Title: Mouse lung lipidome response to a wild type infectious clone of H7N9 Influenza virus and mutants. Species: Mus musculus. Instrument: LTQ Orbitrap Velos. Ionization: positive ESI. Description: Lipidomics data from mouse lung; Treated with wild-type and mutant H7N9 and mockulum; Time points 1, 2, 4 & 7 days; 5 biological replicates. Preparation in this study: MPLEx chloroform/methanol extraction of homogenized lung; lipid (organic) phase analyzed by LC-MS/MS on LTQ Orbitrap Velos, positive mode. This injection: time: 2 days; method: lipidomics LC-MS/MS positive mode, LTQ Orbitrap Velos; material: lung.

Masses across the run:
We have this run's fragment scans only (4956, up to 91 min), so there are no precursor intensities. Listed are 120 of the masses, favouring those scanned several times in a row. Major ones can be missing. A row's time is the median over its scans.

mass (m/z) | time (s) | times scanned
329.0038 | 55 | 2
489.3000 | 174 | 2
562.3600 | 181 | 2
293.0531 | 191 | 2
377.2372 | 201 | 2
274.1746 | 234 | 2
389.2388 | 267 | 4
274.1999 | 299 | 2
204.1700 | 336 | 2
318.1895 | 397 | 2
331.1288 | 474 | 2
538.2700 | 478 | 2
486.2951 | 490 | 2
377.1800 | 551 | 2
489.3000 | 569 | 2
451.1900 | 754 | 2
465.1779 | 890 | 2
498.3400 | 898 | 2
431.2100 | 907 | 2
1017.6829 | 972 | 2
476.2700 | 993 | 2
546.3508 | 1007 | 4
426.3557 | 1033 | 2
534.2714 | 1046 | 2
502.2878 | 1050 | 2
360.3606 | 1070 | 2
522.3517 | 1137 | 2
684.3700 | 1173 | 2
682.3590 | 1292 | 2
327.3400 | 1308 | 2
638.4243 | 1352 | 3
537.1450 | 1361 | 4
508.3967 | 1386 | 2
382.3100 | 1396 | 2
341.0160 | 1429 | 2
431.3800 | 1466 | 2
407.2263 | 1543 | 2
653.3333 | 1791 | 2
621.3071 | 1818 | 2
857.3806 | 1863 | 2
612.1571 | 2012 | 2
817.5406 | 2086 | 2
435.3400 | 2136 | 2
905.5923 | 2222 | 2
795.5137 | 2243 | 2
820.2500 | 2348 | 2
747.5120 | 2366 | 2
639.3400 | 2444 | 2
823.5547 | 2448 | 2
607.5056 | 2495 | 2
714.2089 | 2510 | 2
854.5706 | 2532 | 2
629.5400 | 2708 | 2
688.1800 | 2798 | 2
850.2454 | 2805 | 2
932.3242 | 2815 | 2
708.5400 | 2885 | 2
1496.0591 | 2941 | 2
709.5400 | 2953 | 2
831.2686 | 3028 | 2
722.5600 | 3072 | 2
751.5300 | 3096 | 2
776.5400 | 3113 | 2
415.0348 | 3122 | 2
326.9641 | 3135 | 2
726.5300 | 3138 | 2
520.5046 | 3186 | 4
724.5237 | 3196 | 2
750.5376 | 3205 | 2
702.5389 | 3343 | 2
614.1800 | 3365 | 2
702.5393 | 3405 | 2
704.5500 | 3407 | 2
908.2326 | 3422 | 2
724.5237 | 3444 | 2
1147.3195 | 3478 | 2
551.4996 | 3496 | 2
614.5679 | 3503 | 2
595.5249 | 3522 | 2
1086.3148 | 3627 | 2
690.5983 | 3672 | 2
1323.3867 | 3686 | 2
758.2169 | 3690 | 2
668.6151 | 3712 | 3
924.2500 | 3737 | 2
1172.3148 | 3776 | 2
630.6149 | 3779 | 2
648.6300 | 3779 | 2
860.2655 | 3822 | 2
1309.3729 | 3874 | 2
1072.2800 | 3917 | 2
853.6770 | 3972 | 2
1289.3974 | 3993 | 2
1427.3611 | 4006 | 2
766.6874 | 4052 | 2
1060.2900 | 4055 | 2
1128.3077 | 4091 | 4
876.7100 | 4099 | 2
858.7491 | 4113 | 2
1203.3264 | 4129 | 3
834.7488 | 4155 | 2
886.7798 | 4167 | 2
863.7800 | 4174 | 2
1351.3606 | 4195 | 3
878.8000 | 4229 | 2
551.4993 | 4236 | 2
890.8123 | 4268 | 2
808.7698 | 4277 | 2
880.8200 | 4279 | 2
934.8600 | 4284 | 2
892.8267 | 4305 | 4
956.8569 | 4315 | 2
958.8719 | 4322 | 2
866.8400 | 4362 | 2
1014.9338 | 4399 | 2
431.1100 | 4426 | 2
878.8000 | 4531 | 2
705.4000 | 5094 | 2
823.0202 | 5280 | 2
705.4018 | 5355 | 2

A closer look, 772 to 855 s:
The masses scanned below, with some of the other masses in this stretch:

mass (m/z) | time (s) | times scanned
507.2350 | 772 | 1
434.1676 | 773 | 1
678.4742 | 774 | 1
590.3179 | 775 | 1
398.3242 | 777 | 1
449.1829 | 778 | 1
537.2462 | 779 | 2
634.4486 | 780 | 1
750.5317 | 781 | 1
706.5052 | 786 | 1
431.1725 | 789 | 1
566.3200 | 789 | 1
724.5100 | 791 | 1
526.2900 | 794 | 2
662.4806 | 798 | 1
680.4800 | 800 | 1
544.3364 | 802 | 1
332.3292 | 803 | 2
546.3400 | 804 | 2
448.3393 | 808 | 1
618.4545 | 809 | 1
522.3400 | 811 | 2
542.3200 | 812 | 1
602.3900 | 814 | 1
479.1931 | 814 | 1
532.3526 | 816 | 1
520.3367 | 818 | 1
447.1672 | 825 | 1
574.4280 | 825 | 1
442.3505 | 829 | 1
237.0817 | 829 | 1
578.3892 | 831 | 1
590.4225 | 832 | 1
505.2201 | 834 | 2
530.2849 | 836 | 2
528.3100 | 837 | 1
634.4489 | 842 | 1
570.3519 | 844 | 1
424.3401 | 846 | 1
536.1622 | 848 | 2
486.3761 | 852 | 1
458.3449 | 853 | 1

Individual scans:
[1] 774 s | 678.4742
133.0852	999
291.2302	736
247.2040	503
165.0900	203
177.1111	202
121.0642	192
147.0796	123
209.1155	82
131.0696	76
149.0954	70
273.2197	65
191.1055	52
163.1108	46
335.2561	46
Tentatively CCCCCCCCCc1ccc(OCCOCCOCCOCCOCCOCCOCCOCCOCCOCCO)cc1 or a related isomer (C35H64O11, [M+NH4]+). (p = 0.53). Likely class: Phenol ethers.
Chance of each structure for C35H64O11 [M+NH4]+: CCCCCCCCCc1ccc(OCCOCCOCCOCCOCCOCCOCCOCCOCCOCCO)cc1: 0.19 | CC(C)CC(C)CC(C)c1ccc(OCCOCCOCCOCCOCCOCCOCCOCCOCCOCCO)cc1: 0.06 | CCC(C)CCC(CC)c1ccc(OCCOCCOCCOCCOCCOCCOCCOCCOCCOCCO)cc1: 0.06 | CCCCCCC(C)(C)c1ccc(OCCOCCOCCOCCOCCOCCOCCOCCOCCOCCO)cc1: 0.04 | CC(C)CCCCCCc1ccc(OCCOCCOCCOCCOCCOCCOCCOCCOCCOCCO)cc1: 0.03 | other: 0.62
Annotated peaks: 121.0642 = C8H9O+ | 131.0696 = C6H11O3+ | 133.0852 = C6H13O3+ | 147.0796 = C10H11O+ | 149.0954 = C10H13O+ | 163.1108 = C11H15O+ | 165.0900 = C10H13O2+ | 177.1111 = C8H17O4+ | 191.1055 = C12H15O2+ | 209.1155 = C12H17O3+ | 247.2040 = C17H27O+ | 273.2197 = C19H29O+ | 291.2302 = C19H31O2+ | 335.2561 = C21H35O3+

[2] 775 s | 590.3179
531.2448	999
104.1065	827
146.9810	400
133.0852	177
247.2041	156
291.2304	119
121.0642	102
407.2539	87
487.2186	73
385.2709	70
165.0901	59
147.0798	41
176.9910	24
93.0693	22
Likely the lipid LPC 22:6 (C30H50NO7P, [M+Na]+). (p = 0.78).
Annotated peaks: 104.1065 = C5H14NO+ | 121.0642 = C8H9O+ | 146.9810 = C2H5NaO4P+ | 147.0798 = C10H11O+ | 165.0901 = C10H13O2+ | 247.2041 = C17H27O+ | 291.2304 = C19H31O2+ | 487.2186 = C25H37NaO6P+ (C5H13NO lost) | 531.2448 = C27H41NaO7P+ (C3H9N lost)

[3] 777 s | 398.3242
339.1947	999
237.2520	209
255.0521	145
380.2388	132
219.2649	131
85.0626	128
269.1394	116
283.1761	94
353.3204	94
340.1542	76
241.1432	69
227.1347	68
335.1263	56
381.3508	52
Tentative composition C23H44NO4+. Much of the strong signal is not assigned to this ion.

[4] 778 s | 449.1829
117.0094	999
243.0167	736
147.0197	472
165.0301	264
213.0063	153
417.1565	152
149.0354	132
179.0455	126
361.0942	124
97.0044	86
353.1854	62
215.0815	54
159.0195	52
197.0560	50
Tentative composition C20H35O7P2+. (p = 0.58).
Annotated peaks: 97.0044 = CH6O3P+ | 147.0197 = C5H8O3P+ | 149.0354 = C5H10O3P+ | 159.0195 = C6H8O3P+ | 165.0301 = C5H10O4P+ | 179.0455 = C6H12O4P+ | 213.0063 = C5H11O5P2+ | 215.0815 = C10H16O3P+ | 243.0167 = C6H13O6P2+ | 353.1854 = C19H30O4P+ (CH5O3P lost) | 361.0942 = C15H23O6P2+ (C5H12O lost) | 417.1565 = C19H31O6P2+ (CH4O lost)

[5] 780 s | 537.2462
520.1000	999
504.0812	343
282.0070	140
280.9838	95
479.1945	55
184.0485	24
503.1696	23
Likely siloxane background ion. A better scan would help confirm this. (p = 0.93)

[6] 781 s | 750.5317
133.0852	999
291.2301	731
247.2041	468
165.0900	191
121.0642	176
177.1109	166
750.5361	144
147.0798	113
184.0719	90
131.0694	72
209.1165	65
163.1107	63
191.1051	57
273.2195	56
Formula candidates: C39H76NO12+ 0.61. Under C39H76NO12+: assigned ions: 291.2301 C19H31O2+, 273.2195 C19H29O+, 247.2041 C17H27O+, 209.1165 C12H17O3+, 191.1051 C12H15O2+, 177.1109 C8H17O4+, 165.0900 C10H13O2+, 163.1107 C11H15O+, 147.0798 C10H11O+, 133.0852 C6H13O3+, 131.0694 C6H11O3+, 121.0642 C8H9O+. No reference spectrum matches.

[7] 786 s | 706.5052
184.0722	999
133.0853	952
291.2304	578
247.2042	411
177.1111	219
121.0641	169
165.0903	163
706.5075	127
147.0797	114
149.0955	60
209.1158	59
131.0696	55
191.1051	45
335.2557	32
By mass alone: 149.0955 C10H13O+, 133.0853 C6H13O3+, 131.0696 C6H11O3+, 121.0641 C8H9O+. Formula: undetermined. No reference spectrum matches.

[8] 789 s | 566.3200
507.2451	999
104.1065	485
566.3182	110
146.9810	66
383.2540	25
Likely the lipid LPC 20:4 (C28H50NO7P, [M+Na]+). (p = 0.89).
Annotated peaks: 104.1065 = C5H14NO+ | 146.9810 = C2H5NaO4P+ | 507.2451 = C25H41NaO7P+ (C3H9N lost) | 566.3182 = C28H50NNaO7P+ (precursor)

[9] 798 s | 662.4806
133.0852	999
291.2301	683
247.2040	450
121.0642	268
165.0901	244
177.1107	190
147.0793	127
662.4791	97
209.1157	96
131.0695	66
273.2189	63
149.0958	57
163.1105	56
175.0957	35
C35H68NO10+; most likely C35H64O10 as [M+NH4]+. No structure assigned. (p = 0.85).
Chance of each structure for C35H64O10 [M+NH4]+: CCCCCCCCCc1ccc(OCCOCCOCCOCCOCCOCCOCCOCCOCCOCC)cc1: 0.18 | CCCCCCCCCCCc1ccc(OCCOCCOCCOCCOCCOCCOCCOCCOCCO)cc1 (in silico): 0.04 | other: 0.78
Annotated peaks: 121.0642 = C8H9O+ | 131.0695 = C6H11O3+ | 147.0793 = C10H11O+ | 149.0958 = C10H13O+ | 163.1105 = C11H15O+ | 165.0901 = C10H13O2+ | 209.1157 = C12H17O3+ | 247.2040 = C17H27O+ | 273.2189 = C19H29O+ | 291.2301 = C19H31O2+ | 662.4791 = C35H68NO10+ (precursor)

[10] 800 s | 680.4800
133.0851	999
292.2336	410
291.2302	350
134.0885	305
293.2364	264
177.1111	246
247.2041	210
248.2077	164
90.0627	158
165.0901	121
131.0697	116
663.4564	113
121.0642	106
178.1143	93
Mass differences fit NH3 to 663.4564. By mass alone: 131.0697 C6H11O3+, 121.0642 C8H9O+. Formula: undetermined. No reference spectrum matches.

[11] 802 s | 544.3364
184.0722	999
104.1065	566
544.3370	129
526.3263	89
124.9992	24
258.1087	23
LPC 20:4, C28H50NO7P, [M+H]+; lysophosphatidylcholine by its class-specific fragments.
Annotated peaks: 104.1065 = C5H14NO+ | 184.0722 = C5H15NO4P+ | 526.3263 = C28H49NO6P+ (H2O lost) | 544.3370 = C28H51NO7P+ (precursor)

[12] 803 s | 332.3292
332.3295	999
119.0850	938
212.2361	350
Ion formula C23H42N+; adduct and structure open. (p = 1.00). Likely class: Benzene and substituted derivatives.
Annotated peaks: 119.0850 = C9H11+ | 212.2361 = C14H30N+ (C9H12 lost) | 332.3295 = C23H42N+ (precursor)

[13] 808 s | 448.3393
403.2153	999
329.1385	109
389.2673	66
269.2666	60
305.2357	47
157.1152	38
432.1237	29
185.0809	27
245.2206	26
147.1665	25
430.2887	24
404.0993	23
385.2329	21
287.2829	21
Tentative composition C27H46NO4+. Much of the strong signal is not assigned to this ion.

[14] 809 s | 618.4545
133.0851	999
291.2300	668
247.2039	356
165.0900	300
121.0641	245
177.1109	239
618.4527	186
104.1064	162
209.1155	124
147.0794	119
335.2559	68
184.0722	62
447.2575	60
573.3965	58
Formula candidates: C33H64NO9+ 0.61. Under C33H64NO9+: fragment formulas: 573.3965 C31H57O9+, 447.2575 C22H39O9+, 335.2559 C21H35O3+, 291.2300 C19H31O2+, 247.2039 C17H27O+, 209.1155 C12H17O3+, 165.0900 C10H13O2+, 147.0794 C10H11O+, 121.0641 C8H9O+. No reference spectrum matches.

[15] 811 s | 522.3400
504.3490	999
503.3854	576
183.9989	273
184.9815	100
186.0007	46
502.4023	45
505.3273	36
Tentative composition C26H51NO7P+. The selected precursor is its M+2 isotope peak.

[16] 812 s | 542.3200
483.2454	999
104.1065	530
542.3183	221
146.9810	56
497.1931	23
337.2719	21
C26H50NNaO7P+; most likely C26H50NO7P as [M+Na]+. No structure assigned. (p = 0.98). Likely class: Glycerophospholipids.
Annotated peaks: 104.1065 = C5H14NO+ | 146.9810 = C2H5NaO4P+ | 483.2454 = C23H41NaO7P+ (C3H9N lost) | 542.3183 = C26H50NNaO7P+ (precursor)

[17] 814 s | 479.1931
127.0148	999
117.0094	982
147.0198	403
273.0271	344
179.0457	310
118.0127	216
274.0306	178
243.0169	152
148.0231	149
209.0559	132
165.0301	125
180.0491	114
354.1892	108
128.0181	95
C21H37O8P2+; most likely C21H36O8P2 as [M+H]+. No structure assigned. (p = 0.76).
Chance of each structure for C21H36O8P2 [M+H]+: COP(=O)(OC)OCC1(CO)COP(Oc2ccc(C(C)(C)C)cc2C(C)(C)C)OC1 (in silico): 0.13 | other: 0.87
Annotated peaks: 127.0148 = C2H8O4P+ | 147.0198 = C5H8O3P+ | 165.0301 = C5H10O4P+ | 179.0457 = C6H12O4P+ | 209.0559 = C7H14O5P+ | 243.0169 = C6H13O6P2+ | 273.0271 = C7H15O7P2+

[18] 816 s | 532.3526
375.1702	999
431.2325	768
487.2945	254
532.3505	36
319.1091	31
Mass differences fit C2H7N to 487.2945. Formula candidates: C31H51NO4P+ 0.12. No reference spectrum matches.

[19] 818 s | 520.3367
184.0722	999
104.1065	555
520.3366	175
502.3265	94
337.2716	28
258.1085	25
Level 3: LPC 18:2 | C26H50NO7P | [M+H]+.
Annotated peaks: 104.1065 = C5H14NO+ | 184.0722 = C5H15NO4P+ | 502.3265 = C26H49NO6P+ (H2O lost) | 520.3366 = C26H51NO7P+ (precursor)

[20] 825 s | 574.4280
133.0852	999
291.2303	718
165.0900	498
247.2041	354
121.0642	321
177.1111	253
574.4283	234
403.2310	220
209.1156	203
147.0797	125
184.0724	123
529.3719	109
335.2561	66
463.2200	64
Tentative composition C31H60NO8+. (p = 0.56).
Annotated peaks: 121.0642 = C8H9O+ | 147.0797 = C10H11O+ | 165.0900 = C10H13O2+ | 209.1156 = C12H17O3+ | 247.2041 = C17H27O+ | 291.2303 = C19H31O2+ | 403.2310 = C20H35O8+ (C11H25N lost) | 529.3719 = C29H53O8+ (C2H7N lost) | 574.4283 = C31H60NO8+ (precursor)

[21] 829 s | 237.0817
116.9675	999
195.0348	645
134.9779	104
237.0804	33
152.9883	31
Likely inorganic or metal-containing ion. (p = 0.93)

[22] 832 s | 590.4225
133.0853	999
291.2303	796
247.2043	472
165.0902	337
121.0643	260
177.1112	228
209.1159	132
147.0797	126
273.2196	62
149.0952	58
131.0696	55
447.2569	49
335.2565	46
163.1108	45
Tentatively CCCCCCCCCc1ccc(OCCOCCOCCOCCOCCOCCOCCOCCO)cc1 or a related isomer (C31H56O9, [M+NH4]+). (p = 0.52).
Chance of each structure for C31H56O9 [M+NH4]+: CCCCCCCCCc1ccc(OCCOCCOCCOCCOCCOCCOCCOCCO)cc1: 0.25 | CCCCCCC(C)(C)c1ccc(OCCOCCOCCOCCOCCOCCOCCOCCO)cc1: 0.06 | CCC(C)CCC(CC)c1ccc(OCCOCCOCCOCCOCCOCCOCCOCCO)cc1: 0.04 | CCCCC(CCCC)c1ccc(OCCOCCOCCOCCOCCOCCOCCOCCO)cc1: 0.04 | CCCCCC(C)(CC)c1ccc(OCCOCCOCCOCCOCCOCCOCCOCCO)cc1: 0.03 | other: 0.58
Annotated peaks: 121.0643 = C8H9O+ | 131.0696 = C6H11O3+ | 147.0797 = C10H11O+ | 149.0952 = C10H13O+ | 163.1108 = C11H15O+ | 165.0902 = C10H13O2+ | 209.1159 = C12H17O3+ | 247.2043 = C17H27O+ | 273.2196 = C19H29O+ | 291.2303 = C19H31O2+ | 447.2569 = C22H39O9+ (C9H21N lost)

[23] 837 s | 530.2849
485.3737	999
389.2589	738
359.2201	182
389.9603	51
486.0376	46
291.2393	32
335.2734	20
Ion formula C26H45NO8P+; adduct and structure open. A better scan would help confirm this. Much of the strong signal is not assigned to this ion.

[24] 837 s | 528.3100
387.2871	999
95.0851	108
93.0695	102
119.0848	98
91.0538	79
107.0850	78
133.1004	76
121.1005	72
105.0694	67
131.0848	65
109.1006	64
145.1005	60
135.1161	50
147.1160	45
Formula candidates: C31H46NO4S+ 0.70. Top candidate: [M+H]+ of C31H45NO4S. Under C31H46NO4S+: assigned ions: 387.2871 C25H39O3+, 147.1160 C11H15+, 145.1005 C11H13+, 135.1161 C10H15+, 133.1004 C10H13+, 131.0848 C10H11+, 121.1005 C9H13+, 119.0848 C9H11+, 109.1006 C8H13+, 107.0850 C8H11+, 105.0694 C8H9+, 95.0851 C7H11+, 93.0695 C7H9+, 91.0538 C7H7+. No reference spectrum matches.

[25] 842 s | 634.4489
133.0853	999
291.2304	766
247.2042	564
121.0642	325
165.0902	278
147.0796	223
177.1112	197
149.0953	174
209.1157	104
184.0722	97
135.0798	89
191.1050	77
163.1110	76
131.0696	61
[M+NH4]+ of C33H60O10: Nonoxynol-9, CCCCCCCCCc1ccc(OCCOCCOCCOCCOCCOCCOCCOCCOCCO)cc1, or an isomer much like it. (p = 0.96). Likely class: Phenol ethers.
Chance of each structure for C33H60O10 [M+NH4]+: Nonoxynol-9, CCCCCCCCCc1ccc(OCCOCCOCCOCCOCCOCCOCCOCCOCCO)cc1: 0.26 | CCC(C)CCC(CC)c1ccc(OCCOCCOCCOCCOCCOCCOCCOCCOCCO)cc1: 0.07 | CCC(C)CC(C)(CC)c1ccc(OCCOCCOCCOCCOCCOCCOCCOCCOCCO)cc1: 0.06 | CCCCCCC(C)(C)c1ccc(OCCOCCOCCOCCOCCOCCOCCOCCOCCO)cc1: 0.05 | other: 0.56
Annotated peaks: 121.0642 = C8H9O+ | 131.0696 = C6H11O3+ | 133.0853 = C6H13O3+ | 135.0798 = C9H11O+ | 147.0796 = C10H11O+ | 149.0953 = C10H13O+ | 163.1110 = C11H15O+ | 165.0902 = C10H13O2+ | 177.1112 = C8H17O4+ | 191.1050 = C12H15O2+ | 209.1157 = C12H17O3+ | 247.2042 = C17H27O+ | 291.2304 = C19H31O2+

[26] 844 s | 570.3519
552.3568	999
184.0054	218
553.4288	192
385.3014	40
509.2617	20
Ion formula C30H53NO7P+; adduct and structure open. A better scan would help confirm this. Much of the strong signal is not assigned to this ion.

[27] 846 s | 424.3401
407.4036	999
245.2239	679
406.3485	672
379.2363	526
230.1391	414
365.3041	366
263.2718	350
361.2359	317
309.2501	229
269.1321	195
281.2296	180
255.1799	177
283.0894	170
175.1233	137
Tentative composition C25H46NO4+. A better scan would help confirm this.

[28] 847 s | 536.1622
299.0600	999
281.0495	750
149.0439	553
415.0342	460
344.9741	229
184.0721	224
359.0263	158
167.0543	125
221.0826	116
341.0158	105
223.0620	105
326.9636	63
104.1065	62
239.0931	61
By mass alone: 149.0439 C5H9O5+, 104.1065 C5H14NO+. Formula: undetermined. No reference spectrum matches.

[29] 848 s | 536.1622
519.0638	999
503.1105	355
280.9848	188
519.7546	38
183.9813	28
Likely siloxane background ion. A better scan would help confirm this. (p = 0.93)

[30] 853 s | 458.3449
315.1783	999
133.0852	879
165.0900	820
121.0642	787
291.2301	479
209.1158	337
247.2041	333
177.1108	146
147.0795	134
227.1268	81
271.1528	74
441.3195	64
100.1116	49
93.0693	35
Tentatively CCCCCCC(C)(C)c1ccc(OCCOCCOCCOCCOCCO)cc1 or a related isomer (C25H44O6, [M+NH4]+). (p = 0.52). Likely class: Benzene and substituted derivatives.
Chance of each structure for C25H44O6 [M+NH4]+: CCCCCCC(C)(C)c1ccc(OCCOCCOCCOCCOCCO)cc1: 0.36 | CCCCCCCCCc1ccc(OCCOCCOCCOCCOCCO)cc1: 0.11 | CCCCCC(C)(CC)c1ccc(OCCOCCOCCOCCOCCO)cc1: 0.04 | CCC(C)CCC(CC)c1ccc(OCCOCCOCCOCCOCCO)cc1: 0.04 | other: 0.45
Annotated peaks: 121.0642 = C8H9O+ | 147.0795 = C10H11O+ | 165.0900 = C10H13O2+ | 209.1158 = C12H17O3+ | 227.1268 = C12H19O4+ | 247.2041 = C17H27O+ | 271.1528 = C14H23O5+ (C11H25NO lost) | 315.1783 = C16H27O6+ (C9H21N lost) | 441.3195 = C25H45O6+ (NH3 lost)

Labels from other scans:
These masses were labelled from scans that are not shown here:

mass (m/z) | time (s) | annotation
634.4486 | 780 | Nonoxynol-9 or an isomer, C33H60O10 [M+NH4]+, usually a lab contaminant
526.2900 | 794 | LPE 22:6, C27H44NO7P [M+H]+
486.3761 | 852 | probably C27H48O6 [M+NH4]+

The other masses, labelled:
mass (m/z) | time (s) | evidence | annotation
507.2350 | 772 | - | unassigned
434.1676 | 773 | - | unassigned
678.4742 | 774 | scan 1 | tentatively CCCCCCCCCc1ccc(OCCOCCOCCOCCOCCOCCOCCOCCOCCOCCO)cc1 or an isomer, C35H64O11 [M+NH4]+, usually a lab contaminant
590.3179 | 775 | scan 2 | likely LPC 22:6, C30H50NO7P [M+Na]+
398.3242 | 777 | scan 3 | tentatively C23H44NO4+ (the spectrum may be mixed)
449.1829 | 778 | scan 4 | tentatively C20H35O7P2+
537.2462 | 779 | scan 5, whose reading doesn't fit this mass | unassigned
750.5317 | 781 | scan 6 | unassigned
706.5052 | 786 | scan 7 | unassigned
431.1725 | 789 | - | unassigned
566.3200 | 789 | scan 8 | likely LPC 20:4, C28H50NO7P [M+Na]+
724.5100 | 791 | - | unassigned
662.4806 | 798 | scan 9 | probably C35H64O10 [M+NH4]+
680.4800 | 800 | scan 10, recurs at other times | unassigned (perhaps background, or a peak's tail)
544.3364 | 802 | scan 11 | LPC 20:4, C28H50NO7P [M+H]+
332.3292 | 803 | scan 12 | C23H42N+
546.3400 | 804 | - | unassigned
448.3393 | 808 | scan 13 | tentatively C27H46NO4+ (the spectrum may be mixed)
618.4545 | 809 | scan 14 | unassigned
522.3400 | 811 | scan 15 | perhaps an isotope peak of C26H51NO7P+
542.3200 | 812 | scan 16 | probably C26H50NO7P [M+Na]+
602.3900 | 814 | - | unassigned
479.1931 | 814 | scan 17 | probably C21H36O8P2 [M+H]+
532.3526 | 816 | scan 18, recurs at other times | unassigned (perhaps background, or a peak's tail)
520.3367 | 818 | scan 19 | LPC 18:2, C26H50NO7P [M+H]+
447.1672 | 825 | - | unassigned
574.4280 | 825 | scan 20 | tentatively C31H60NO8+
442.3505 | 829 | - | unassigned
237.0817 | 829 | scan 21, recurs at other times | probably an inorganic or metal-containing ion (perhaps background, or a peak's tail)
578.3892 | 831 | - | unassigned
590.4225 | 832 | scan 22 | tentatively CCCCCCCCCc1ccc(OCCOCCOCCOCCOCCOCCOCCOCCO)cc1 or an isomer, C31H56O9 [M+NH4]+, usually a lab contaminant
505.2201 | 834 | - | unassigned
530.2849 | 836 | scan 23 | probably C26H45NO8P+ (the spectrum may be mixed)
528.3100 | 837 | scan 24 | unassigned
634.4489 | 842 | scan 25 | Nonoxynol-9 or an isomer, C33H60O10 [M+NH4]+, usually a lab contaminant
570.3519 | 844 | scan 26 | probably C30H53NO7P+ (the spectrum may be mixed)
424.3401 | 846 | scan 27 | tentatively C25H46NO4+
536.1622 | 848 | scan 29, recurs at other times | probably a siloxane background ion (perhaps background, or a peak's tail)
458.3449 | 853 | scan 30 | tentatively CCCCCCC(C)(C)c1ccc(OCCOCCOCCOCCOCCO)cc1 or an isomer, C25H44O6 [M+NH4]+, usually a lab contaminant